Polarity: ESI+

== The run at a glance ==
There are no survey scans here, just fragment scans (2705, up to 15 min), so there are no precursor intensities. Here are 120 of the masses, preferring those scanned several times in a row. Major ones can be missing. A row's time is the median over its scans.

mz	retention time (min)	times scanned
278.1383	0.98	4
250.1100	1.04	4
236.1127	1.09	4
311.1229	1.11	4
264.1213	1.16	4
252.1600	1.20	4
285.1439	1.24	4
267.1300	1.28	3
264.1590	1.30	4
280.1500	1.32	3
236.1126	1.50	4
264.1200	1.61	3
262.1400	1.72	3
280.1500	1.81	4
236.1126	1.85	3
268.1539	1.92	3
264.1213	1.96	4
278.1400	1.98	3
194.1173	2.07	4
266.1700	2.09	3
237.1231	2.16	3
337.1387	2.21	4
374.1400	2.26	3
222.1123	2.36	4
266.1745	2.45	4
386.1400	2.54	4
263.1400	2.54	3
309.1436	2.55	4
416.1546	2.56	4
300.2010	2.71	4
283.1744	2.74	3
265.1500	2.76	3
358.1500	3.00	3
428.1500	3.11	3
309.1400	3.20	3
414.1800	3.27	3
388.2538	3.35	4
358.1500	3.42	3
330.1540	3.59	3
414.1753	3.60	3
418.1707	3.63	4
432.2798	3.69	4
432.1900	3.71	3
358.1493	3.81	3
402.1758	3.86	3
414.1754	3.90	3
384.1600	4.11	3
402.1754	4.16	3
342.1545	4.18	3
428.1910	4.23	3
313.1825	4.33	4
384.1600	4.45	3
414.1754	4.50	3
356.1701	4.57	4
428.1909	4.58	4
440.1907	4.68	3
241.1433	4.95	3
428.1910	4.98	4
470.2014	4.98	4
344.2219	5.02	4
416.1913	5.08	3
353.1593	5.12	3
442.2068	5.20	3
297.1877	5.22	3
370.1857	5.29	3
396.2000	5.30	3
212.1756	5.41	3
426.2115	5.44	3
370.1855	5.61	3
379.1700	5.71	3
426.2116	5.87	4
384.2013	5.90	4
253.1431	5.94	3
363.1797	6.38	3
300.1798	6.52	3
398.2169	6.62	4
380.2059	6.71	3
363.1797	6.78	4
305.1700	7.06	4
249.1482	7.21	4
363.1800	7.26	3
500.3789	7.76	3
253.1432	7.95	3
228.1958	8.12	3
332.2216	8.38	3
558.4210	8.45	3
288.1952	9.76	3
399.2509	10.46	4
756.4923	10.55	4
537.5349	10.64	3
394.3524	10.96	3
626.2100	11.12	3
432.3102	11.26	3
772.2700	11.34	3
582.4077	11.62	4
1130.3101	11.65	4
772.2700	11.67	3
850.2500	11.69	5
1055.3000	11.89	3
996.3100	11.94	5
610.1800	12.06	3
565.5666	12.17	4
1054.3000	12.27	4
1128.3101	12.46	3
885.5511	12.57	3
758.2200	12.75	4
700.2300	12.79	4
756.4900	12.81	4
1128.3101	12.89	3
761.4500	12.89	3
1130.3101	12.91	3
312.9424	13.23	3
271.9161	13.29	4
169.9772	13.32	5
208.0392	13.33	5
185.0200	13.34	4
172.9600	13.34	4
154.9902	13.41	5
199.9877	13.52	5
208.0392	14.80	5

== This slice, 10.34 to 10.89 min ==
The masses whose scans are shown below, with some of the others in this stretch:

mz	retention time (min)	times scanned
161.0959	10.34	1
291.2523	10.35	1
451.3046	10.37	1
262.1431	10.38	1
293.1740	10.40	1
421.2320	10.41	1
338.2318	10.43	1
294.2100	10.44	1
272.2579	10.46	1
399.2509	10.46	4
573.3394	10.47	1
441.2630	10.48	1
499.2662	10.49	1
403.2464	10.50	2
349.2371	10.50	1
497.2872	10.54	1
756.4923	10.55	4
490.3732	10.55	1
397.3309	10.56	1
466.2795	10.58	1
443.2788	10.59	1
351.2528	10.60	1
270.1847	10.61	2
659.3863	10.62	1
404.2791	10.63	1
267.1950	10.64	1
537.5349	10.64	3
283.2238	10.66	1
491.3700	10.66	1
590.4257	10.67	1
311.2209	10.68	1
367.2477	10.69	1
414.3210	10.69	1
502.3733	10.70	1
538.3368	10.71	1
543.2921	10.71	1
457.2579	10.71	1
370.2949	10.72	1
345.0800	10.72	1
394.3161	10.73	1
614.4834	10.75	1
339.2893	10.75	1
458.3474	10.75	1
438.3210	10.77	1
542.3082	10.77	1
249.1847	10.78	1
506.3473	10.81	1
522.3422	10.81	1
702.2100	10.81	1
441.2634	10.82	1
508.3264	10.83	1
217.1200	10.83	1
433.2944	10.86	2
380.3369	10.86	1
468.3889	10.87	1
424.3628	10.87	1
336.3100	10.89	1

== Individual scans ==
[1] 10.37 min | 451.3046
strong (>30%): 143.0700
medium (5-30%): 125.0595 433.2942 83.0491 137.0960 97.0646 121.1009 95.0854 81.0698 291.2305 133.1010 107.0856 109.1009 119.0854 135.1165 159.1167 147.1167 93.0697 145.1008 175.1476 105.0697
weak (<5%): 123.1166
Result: The ion is C26H43O6+. Estimated probability 0.97.
Peak formulas, by exact mass: 81.0698 C6H9+ | 83.0491 C5H7O+ | 93.0697 C7H9+ | 95.0854 C7H11+ | 97.0646 C6H9O+ | 105.0697 C8H9+ | 107.0856 C8H11+ | 109.1009 C8H13+ | 119.0854 C9H11+ | 123.1166 C9H15+ | 125.0595 C7H9O2+ | 135.1165 C10H15+ | 137.0960 C9H13O+ | 143.0700 C7H11O3+ | 147.1167 C11H15+ | 159.1167 C12H15+ | 175.1476 C13H19+ | 291.2305 C19H31O2+ | 433.2942 C26H41O5+ (H2O lost)

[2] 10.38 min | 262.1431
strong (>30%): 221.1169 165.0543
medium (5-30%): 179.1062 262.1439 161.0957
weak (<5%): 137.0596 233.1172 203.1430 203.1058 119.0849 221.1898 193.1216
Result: The ion is C15H20NO3+. Estimated probability 0.99.
Peak formulas, by exact mass: 137.0596 C8H9O2+ | 161.0957 C11H13O+ | 165.0543 C9H9O3+ (C6H11N lost) | 179.1062 C11H15O2+ (C4H5NO lost) | 221.1169 C13H17O3+ (C2H3N lost) | 262.1439 precursor

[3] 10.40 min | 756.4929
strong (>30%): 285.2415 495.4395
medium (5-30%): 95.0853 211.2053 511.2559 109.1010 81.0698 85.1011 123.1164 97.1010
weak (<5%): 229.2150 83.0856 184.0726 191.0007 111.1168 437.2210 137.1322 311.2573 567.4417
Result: SQDG 14:0_14:0, C37H70O12S, [M+NH4]+; sulfoquinovosyldiacylglycerol by its class-specific fragments.
Peak formulas, by exact mass: 81.0698 C6H9+ | 83.0856 C6H11+ | 85.1011 C6H13+ | 95.0853 C7H11+ | 97.1010 C7H13+ | 109.1010 C8H13+ | 123.1164 C9H15+ | 211.2053 C14H27O+ | 229.2150 C14H29O2+ | 285.2415 C17H33O3+ | 495.4395 C31H59O4+ | 511.2559 C23H43O10S+

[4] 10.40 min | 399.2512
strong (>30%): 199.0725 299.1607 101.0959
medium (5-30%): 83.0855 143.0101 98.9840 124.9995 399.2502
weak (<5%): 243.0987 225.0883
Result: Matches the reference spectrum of Tri(butoxyethyl)phosphate. Formula C18H39O7P, ion [M+H]+, structure CCCCOCCOP(=O)(OCCOCCCC)OCCOCCCC.
Peak formulas, by exact mass: 83.0855 C6H11+ | 98.9840 H4O4P+ | 101.0959 C6H13O+ from *CCOCCCC | 124.9995 C2H6O4P+ | 143.0101 C2H8O5P+ | 199.0725 C6H16O5P+ | 225.0883 C8H18O5P+ | 243.0987 C8H20O6P+ | 299.1607 C12H28O6P+ from *OP(=O)(OCCOCCCC)OCCOCCCC | 399.2502 precursor

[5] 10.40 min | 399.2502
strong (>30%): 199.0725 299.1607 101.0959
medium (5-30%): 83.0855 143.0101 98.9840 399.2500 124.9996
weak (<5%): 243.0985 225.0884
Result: [M+H]+, C18H39O7P, CCCCOCCOP(=O)(OCCOCCCC)OCCOCCCC, Tri(butoxyethyl)phosphate [level 2].
Peak formulas, by exact mass: 83.0855 C6H11+ | 98.9840 H4O4P+ | 101.0959 C6H13O+ from *CCOCCCC | 124.9996 C2H6O4P+ | 143.0101 C2H8O5P+ | 199.0725 C6H16O5P+ | 225.0884 C8H18O5P+ | 243.0985 C8H20O6P+ | 299.1607 C12H28O6P+ from *OP(=O)(OCCOCCCC)OCCOCCCC | 399.2500 precursor

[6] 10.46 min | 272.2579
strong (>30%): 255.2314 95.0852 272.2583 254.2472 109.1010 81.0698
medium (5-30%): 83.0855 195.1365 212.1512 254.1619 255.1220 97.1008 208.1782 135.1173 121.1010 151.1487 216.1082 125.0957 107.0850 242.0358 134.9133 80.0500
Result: [M+H]+ of C16H33NO2; a weak lead is Myristoyl Ethanolamide, CCCCCCCCCCCCCC(=O)NCCO or something close to it. Estimated probability 0.70.
Peak formulas, by exact mass: 80.0500 C5H6N+ | 81.0698 C6H9+ | 83.0855 C6H11+ | 95.0852 C7H11+ | 97.1008 C7H13+ | 107.0850 C8H11+ | 109.1010 C8H13+ | 125.0957 C8H13O+ | 135.1173 C10H15+ | 254.2472 C16H32NO+ (H2O lost) | 255.2314 C16H31O2+ (NH3 lost) | 272.2583 precursor

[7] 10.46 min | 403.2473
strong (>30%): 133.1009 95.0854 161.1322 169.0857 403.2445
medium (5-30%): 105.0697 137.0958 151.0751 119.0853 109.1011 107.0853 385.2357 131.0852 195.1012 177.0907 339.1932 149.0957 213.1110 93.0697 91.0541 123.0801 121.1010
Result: The ion is C24H35O5+. Estimated probability 1.00.
Peak formulas, by exact mass: 91.0541 C7H7+ | 93.0697 C7H9+ | 95.0854 C7H11+ | 105.0697 C8H9+ | 107.0853 C8H11+ | 109.1011 C8H13+ | 119.0853 C9H11+ | 123.0801 C8H11O+ | 131.0852 C10H11+ | 137.0958 C9H13O+ | 149.0957 C10H13O+ | 151.0751 C9H11O2+ | 161.1322 C12H17+ | 169.0857 C9H13O3+ | 177.0907 C11H13O2+ | 195.1012 C11H15O3+ | 213.1110 C11H17O4+ | 385.2357 C24H33O4+ (H2O lost) | 403.2445 precursor

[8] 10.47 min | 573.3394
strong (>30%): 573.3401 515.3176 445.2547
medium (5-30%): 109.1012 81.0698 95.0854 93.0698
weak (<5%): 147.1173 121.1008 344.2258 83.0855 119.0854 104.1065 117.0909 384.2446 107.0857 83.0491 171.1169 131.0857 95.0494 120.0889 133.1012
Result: Ion C31H50NaO8+, likely [M+Na]+ of C31H50O8; structure open. Estimated probability 0.71.
Peak formulas, by exact mass: 81.0698 C6H9+ | 83.0491 C5H7O+ | 83.0855 C6H11+ | 93.0698 C7H9+ | 95.0494 C6H7O+ | 95.0854 C7H11+ | 107.0857 C8H11+ | 109.1012 C8H13+ | 117.0909 C6H13O2+ | 119.0854 C9H11+ | 131.0857 C10H11+ | 147.1173 C11H15+ | 171.1169 C13H15+ | 445.2547 C24H38NaO6+ | 573.3401 precursor

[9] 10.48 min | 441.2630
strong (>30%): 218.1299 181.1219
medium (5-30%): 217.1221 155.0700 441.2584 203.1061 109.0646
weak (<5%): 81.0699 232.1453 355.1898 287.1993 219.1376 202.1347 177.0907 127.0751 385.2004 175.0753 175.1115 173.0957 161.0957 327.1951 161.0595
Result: The ion is C27H37O5+. Estimated probability 0.91.
Peak formulas, by exact mass: 81.0699 C6H9+ | 109.0646 C7H9O+ | 155.0700 C8H11O3+ | 181.1219 C11H17O2+ | 203.1061 C13H15O2+ | 217.1221 C14H17O2+ | 218.1299 C14H18O2+• | 219.1376 C14H19O2+ | 287.1993 C19H27O2+ | 355.1898 C22H27O4+ (C5H10O lost) | 441.2584 precursor

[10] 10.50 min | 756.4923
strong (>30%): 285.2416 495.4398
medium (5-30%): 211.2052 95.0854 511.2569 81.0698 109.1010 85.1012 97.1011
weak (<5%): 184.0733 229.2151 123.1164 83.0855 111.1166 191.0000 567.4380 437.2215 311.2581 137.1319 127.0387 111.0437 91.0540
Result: Level 3: SQDG 14:0_14:0 | C37H70O12S | [M+NH4]+. The spectrum gives chain length, not branching or attachment site.
Peak formulas, by exact mass: 81.0698 C6H9+ | 83.0855 C6H11+ | 85.1012 C6H13+ | 95.0854 C7H11+ | 97.1011 C7H13+ | 109.1010 C8H13+ | 123.1164 C9H15+ | 211.2052 C14H27O+ | 229.2151 C14H29O2+ | 285.2416 C17H33O3+ | 495.4398 C31H59O4+ | 511.2569 C23H43O10S+

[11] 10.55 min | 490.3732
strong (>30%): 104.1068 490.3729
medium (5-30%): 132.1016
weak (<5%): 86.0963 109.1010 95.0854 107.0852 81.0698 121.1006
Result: The ion is C26H52NO7+. Estimated probability 0.99.
Peak formulas, by exact mass: 104.1068 C5H14NO+ | 132.1016 C6H14NO2+ | 490.3729 precursor

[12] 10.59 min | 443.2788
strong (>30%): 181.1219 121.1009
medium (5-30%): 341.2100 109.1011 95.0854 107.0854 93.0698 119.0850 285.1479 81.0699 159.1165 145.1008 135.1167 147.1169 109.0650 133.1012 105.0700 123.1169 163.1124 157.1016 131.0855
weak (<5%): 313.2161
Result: The ion is C27H39O5+. Estimated probability 0.97.
Peak formulas, by exact mass: 81.0699 C6H9+ | 93.0698 C7H9+ | 95.0854 C7H11+ | 105.0700 C8H9+ | 107.0854 C8H11+ | 109.0650 C7H9O+ | 109.1011 C8H13+ | 119.0850 C9H11+ | 123.1169 C9H15+ | 131.0855 C10H11+ | 135.1167 C10H15+ | 147.1169 C11H15+ | 157.1016 C12H13+ | 159.1165 C12H15+ | 163.1124 C11H15O+ | 181.1219 C11H17O2+ | 285.1479 C18H21O3+ | 313.2161 C21H29O2+ | 341.2100 C22H29O3+

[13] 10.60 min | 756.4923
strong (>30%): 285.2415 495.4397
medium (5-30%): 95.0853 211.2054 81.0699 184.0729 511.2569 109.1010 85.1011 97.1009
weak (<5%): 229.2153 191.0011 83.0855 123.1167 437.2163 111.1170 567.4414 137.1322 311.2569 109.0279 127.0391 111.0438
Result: sulfoquinovosyldiacylglycerol; SQDG 14:0_14:0; C37H70O12S; [M+NH4]+.
Peak formulas, by exact mass: 81.0699 C6H9+ | 85.1011 C6H13+ | 95.0853 C7H11+ | 97.1009 C7H13+ | 109.1010 C8H13+ | 211.2054 C14H27O+ | 229.2153 C14H29O2+ | 285.2415 C17H33O3+ | 495.4397 C31H59O4+ | 511.2569 C23H43O10S+

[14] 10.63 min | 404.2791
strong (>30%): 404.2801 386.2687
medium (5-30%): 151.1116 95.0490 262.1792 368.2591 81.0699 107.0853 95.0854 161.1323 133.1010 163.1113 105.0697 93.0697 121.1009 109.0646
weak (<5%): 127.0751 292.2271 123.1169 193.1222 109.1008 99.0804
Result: The ion is C24H38NO4+. Estimated probability 0.99.
Peak formulas, by exact mass: 81.0699 C6H9+ | 93.0697 C7H9+ | 95.0490 C6H7O+ | 95.0854 C7H11+ | 99.0804 C6H11O+ | 105.0697 C8H9+ | 107.0853 C8H11+ | 109.0646 C7H9O+ | 109.1008 C8H13+ | 123.1169 C9H15+ | 127.0751 C7H11O2+ | 151.1116 C10H15O+ | 161.1323 C12H17+ | 163.1113 C11H15O+ | 193.1222 C12H17O2+ | 262.1792 C16H24NO2+ | 292.2271 C18H30NO2+ | 368.2591 C24H34NO2+ (2 H2O lost) | 386.2687 C24H36NO3+ (H2O lost) | 404.2801 precursor

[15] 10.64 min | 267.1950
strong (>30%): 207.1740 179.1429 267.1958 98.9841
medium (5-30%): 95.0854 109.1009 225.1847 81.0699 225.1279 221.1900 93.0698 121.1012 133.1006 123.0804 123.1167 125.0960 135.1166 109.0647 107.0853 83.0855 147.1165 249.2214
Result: The ion is C16H27O3+. Estimated probability 0.99.
Peak formulas, by exact mass: 81.0699 C6H9+ | 83.0855 C6H11+ | 93.0698 C7H9+ | 95.0854 C7H11+ | 107.0853 C8H11+ | 109.0647 C7H9O+ | 109.1009 C8H13+ | 123.0804 C8H11O+ | 123.1167 C9H15+ | 125.0960 C8H13O+ | 135.1166 C10H15+ | 147.1165 C11H15+ | 179.1429 C12H19O+ (C4H8O2 lost) | 207.1740 C14H23O+ (C2H4O2 lost) | 221.1900 C15H25O+ (CH2O2 lost) | 225.1847 C14H25O2+ (C2H2O lost) | 267.1958 precursor

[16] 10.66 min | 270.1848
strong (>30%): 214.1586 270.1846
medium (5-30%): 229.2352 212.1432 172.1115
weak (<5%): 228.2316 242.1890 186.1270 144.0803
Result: Ion C18H24NO+, likely [M+H]+ of C18H23NO; structure open. Estimated probability 0.87.
Peak formulas, by exact mass: 172.1115 C12H14N+ (C6H10O lost) | 212.1432 C15H18N+ (C3H6O lost) | 214.1586 C15H20N+ (C3H4O lost) | 270.1846 precursor

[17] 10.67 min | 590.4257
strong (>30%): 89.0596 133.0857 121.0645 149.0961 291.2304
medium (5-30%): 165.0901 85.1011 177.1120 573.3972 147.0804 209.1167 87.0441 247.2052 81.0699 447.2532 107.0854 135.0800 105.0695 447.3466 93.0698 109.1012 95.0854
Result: The ion is C31H60NO9+. Estimated probability 1.00. Class: Phenol ethers.
Peak formulas, by exact mass: 81.0699 C6H9+ | 85.1011 C6H13+ | 87.0441 C4H7O2+ | 93.0698 C7H9+ | 95.0854 C7H11+ | 105.0695 C8H9+ | 107.0854 C8H11+ | 109.1012 C8H13+ | 121.0645 C8H9O+ | 135.0800 C9H11O+ | 147.0804 C10H11O+ | 149.0961 C10H13O+ | 165.0901 C10H13O2+ | 209.1167 C12H17O3+ | 247.2052 C17H27O+ | 291.2304 C19H31O2+ | 447.3466 C28H47O4+ | 573.3972 C31H57O9+ (NH3 lost)

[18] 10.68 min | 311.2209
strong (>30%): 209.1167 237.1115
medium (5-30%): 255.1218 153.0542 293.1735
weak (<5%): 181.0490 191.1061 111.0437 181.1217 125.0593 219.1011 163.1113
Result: Tentative composition C18H31O4+. A better scan would help confirm this. Estimated probability 0.75.
Peak formulas, by exact mass: 111.0437 C6H7O2+ | 153.0542 C8H9O3+ | 209.1167 C12H17O3+

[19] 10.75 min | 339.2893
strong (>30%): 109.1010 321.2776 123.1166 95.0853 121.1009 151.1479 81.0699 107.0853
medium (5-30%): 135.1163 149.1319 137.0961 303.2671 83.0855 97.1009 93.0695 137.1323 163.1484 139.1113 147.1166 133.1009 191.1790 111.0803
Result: The ion is C21H39O3+. Estimated probability 0.99.
Peak formulas, by exact mass: 81.0699 C6H9+ | 83.0855 C6H11+ | 93.0695 C7H9+ | 95.0853 C7H11+ | 97.1009 C7H13+ | 107.0853 C8H11+ | 109.1010 C8H13+ | 111.0803 C7H11O+ | 123.1166 C9H15+ | 135.1163 C10H15+ | 137.0961 C9H13O+ | 137.1323 C10H17+ | 139.1113 C9H15O+ | 147.1166 C11H15+ | 149.1319 C11H17+ | 151.1479 C11H19+ | 163.1484 C12H19+ | 191.1790 C14H23+ | 303.2671 C21H35O+ (2 H2O lost) | 321.2776 C21H37O2+ (H2O lost)

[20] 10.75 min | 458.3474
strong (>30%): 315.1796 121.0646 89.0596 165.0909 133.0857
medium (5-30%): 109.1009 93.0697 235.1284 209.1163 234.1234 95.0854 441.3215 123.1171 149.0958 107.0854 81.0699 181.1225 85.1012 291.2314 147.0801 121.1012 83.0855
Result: The ion is C25H48NO6+. Estimated probability 1.00.
Peak formulas, by exact mass: 81.0699 C6H9+ | 83.0855 C6H11+ | 85.1012 C6H13+ | 93.0697 C7H9+ | 95.0854 C7H11+ | 107.0854 C8H11+ | 109.1009 C8H13+ | 121.0646 C8H9O+ | 123.1171 C9H15+ | 147.0801 C10H11O+ | 149.0958 C10H13O+ | 165.0909 C10H13O2+ | 181.1225 C11H17O2+ | 209.1163 C12H17O3+ | 315.1796 C16H27O6+ | 441.3215 C25H45O6+ (NH3 lost)

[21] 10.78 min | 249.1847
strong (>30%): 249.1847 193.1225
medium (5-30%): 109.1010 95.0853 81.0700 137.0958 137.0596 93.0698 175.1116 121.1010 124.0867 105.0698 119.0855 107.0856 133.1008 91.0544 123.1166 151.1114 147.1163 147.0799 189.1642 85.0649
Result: The ion is C16H25O2+. Estimated probability 1.00.
Peak formulas, by exact mass: 81.0700 C6H9+ | 85.0649 C5H9O+ | 91.0544 C7H7+ | 93.0698 C7H9+ | 95.0853 C7H11+ | 105.0698 C8H9+ | 107.0856 C8H11+ | 109.1010 C8H13+ | 119.0855 C9H11+ | 123.1166 C9H15+ | 137.0596 C8H9O2+ | 137.0958 C9H13O+ | 147.0799 C10H11O+ | 147.1163 C11H15+ | 151.1114 C10H15O+ (C6H10O lost) | 175.1116 C12H15O+ (C4H10O lost) | 189.1642 C14H21+ (C2H4O2 lost) | 193.1225 C12H17O2+ (C4H8 lost) | 249.1847 precursor

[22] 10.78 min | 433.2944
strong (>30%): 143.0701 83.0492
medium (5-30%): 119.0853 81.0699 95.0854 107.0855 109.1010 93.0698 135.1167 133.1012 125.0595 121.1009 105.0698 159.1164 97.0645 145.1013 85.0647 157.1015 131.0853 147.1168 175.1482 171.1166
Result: The ion is C26H41O5+. Estimated probability 1.00.
Peak formulas, by exact mass: 81.0699 C6H9+ | 83.0492 C5H7O+ | 85.0647 C5H9O+ | 93.0698 C7H9+ | 95.0854 C7H11+ | 97.0645 C6H9O+ | 105.0698 C8H9+ | 107.0855 C8H11+ | 109.1010 C8H13+ | 119.0853 C9H11+ | 125.0595 C7H9O2+ | 131.0853 C10H11+ | 135.1167 C10H15+ | 143.0701 C7H11O3+ | 147.1168 C11H15+ | 157.1015 C12H13+ | 159.1164 C12H15+ | 171.1166 C13H15+ | 175.1482 C13H19+

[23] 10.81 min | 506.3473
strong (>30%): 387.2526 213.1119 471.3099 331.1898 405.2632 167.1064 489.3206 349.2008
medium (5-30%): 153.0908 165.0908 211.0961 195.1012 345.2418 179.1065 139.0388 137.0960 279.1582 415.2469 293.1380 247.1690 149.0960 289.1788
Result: The ion is C29H48NO6+. Estimated probability 1.00.
Peak formulas, by exact mass: 137.0960 C9H13O+ | 139.0388 C7H7O3+ | 149.0960 C10H13O+ | 153.0908 C9H13O2+ | 165.0908 C10H13O2+ | 167.1064 C10H15O2+ | 179.1065 C11H15O2+ | 195.1012 C11H15O3+ | 211.0961 C11H15O4+ | 213.1119 C11H17O4+ | 247.1690 C16H23O2+ | 279.1582 C16H23O4+ | 289.1788 C18H25O3+ | 293.1380 C16H21O5+ | 331.1898 C20H27O4+ | 345.2418 C22H33O3+ | 349.2008 C20H29O5+ | 387.2526 C24H35O4+ | 405.2632 C24H37O5+ | 471.3099 C29H43O5+ (H2O + NH3 lost) | 489.3206 C29H45O6+ (NH3 lost)

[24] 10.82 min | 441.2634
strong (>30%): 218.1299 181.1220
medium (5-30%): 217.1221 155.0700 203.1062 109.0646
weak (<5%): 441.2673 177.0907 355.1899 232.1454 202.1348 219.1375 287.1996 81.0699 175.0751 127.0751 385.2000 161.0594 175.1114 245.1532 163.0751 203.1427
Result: The ion is C27H37O5+. Estimated probability 0.91.
Peak formulas, by exact mass: 109.0646 C7H9O+ | 155.0700 C8H11O3+ | 177.0907 C11H13O2+ | 181.1220 C11H17O2+ | 203.1062 C13H15O2+ | 217.1221 C14H17O2+ | 218.1299 C14H18O2+• | 355.1899 C22H27O4+ (C5H10O lost) | 441.2673 precursor

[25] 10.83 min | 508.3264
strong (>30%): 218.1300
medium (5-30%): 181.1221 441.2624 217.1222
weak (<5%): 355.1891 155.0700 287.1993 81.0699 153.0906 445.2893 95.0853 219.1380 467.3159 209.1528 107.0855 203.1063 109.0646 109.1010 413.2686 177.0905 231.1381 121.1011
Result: Formula candidates: C28H46NO7+ 0.83. If C28H46NO7+: fragment formulas: 441.2624 C27H37O5+, 217.1222 C14H17O2+, 181.1221 C11H17O2+. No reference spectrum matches.

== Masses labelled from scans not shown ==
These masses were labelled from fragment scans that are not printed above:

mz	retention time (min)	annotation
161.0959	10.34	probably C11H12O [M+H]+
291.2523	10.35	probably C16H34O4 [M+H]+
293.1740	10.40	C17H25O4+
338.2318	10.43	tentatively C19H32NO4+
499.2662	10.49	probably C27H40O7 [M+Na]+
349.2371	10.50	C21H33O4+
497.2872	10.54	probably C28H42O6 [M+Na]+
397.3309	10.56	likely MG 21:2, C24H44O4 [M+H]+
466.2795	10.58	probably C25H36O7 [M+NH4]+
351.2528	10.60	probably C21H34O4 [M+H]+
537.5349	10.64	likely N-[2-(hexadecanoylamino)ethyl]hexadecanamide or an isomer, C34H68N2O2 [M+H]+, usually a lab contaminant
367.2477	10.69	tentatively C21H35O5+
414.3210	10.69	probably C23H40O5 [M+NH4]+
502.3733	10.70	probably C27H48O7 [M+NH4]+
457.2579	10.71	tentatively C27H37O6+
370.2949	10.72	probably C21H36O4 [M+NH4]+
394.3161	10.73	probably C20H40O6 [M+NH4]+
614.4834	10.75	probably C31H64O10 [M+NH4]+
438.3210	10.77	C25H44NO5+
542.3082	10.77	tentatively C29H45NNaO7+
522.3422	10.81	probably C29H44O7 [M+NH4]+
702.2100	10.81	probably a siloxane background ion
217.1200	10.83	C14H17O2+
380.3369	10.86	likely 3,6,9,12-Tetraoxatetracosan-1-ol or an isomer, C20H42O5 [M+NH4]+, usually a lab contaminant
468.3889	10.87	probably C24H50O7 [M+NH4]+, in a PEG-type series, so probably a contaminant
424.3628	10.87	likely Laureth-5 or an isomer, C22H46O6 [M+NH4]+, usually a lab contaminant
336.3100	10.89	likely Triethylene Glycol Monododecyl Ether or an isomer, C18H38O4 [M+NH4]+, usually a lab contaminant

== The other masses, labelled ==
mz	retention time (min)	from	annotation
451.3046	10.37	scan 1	C26H43O6+
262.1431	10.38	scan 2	C15H20NO3+
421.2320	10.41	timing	probably [M+Na]+ of the molecule that gives 399.2509 (putatively Tri(butoxyethyl)phosphate), usually a lab contaminant
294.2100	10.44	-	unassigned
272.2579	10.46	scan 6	tentatively Myristoyl Ethanolamide or an isomer, C16H33NO2 [M+H]+
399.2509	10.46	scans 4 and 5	putatively Tri(butoxyethyl)phosphate, C18H39O7P [M+H]+, usually a lab contaminant
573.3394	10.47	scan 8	probably C31H50O8 [M+Na]+
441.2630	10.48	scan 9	C27H37O5+
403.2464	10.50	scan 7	C24H35O5+
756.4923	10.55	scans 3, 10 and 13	SQDG 14:0_14:0, C37H70O12S [M+NH4]+
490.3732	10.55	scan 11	C26H52NO7+
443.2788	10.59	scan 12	C27H39O5+
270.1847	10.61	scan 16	probably C18H23NO [M+H]+
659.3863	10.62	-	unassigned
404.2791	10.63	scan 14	C24H38NO4+
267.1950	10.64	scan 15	C16H27O3+
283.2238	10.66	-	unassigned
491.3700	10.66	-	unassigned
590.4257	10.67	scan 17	C31H60NO9+
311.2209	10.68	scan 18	tentatively C18H31O4+
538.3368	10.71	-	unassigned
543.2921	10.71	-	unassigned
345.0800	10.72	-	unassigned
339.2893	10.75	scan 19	C21H39O3+
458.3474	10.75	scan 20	C25H48NO6+
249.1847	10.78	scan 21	C16H25O2+
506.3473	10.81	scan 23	C29H48NO6+
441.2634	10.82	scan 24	C27H37O5+
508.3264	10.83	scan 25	unassigned
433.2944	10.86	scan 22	C26H41O5+

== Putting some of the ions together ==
- At 10.46 min, 2 masses probably come from one molecule, putatively Tri(butoxyethyl)phosphate (C18H39O7P), usually a lab contaminant: 399.2509 [M+H]+ and 421.2320 [M+Na]+.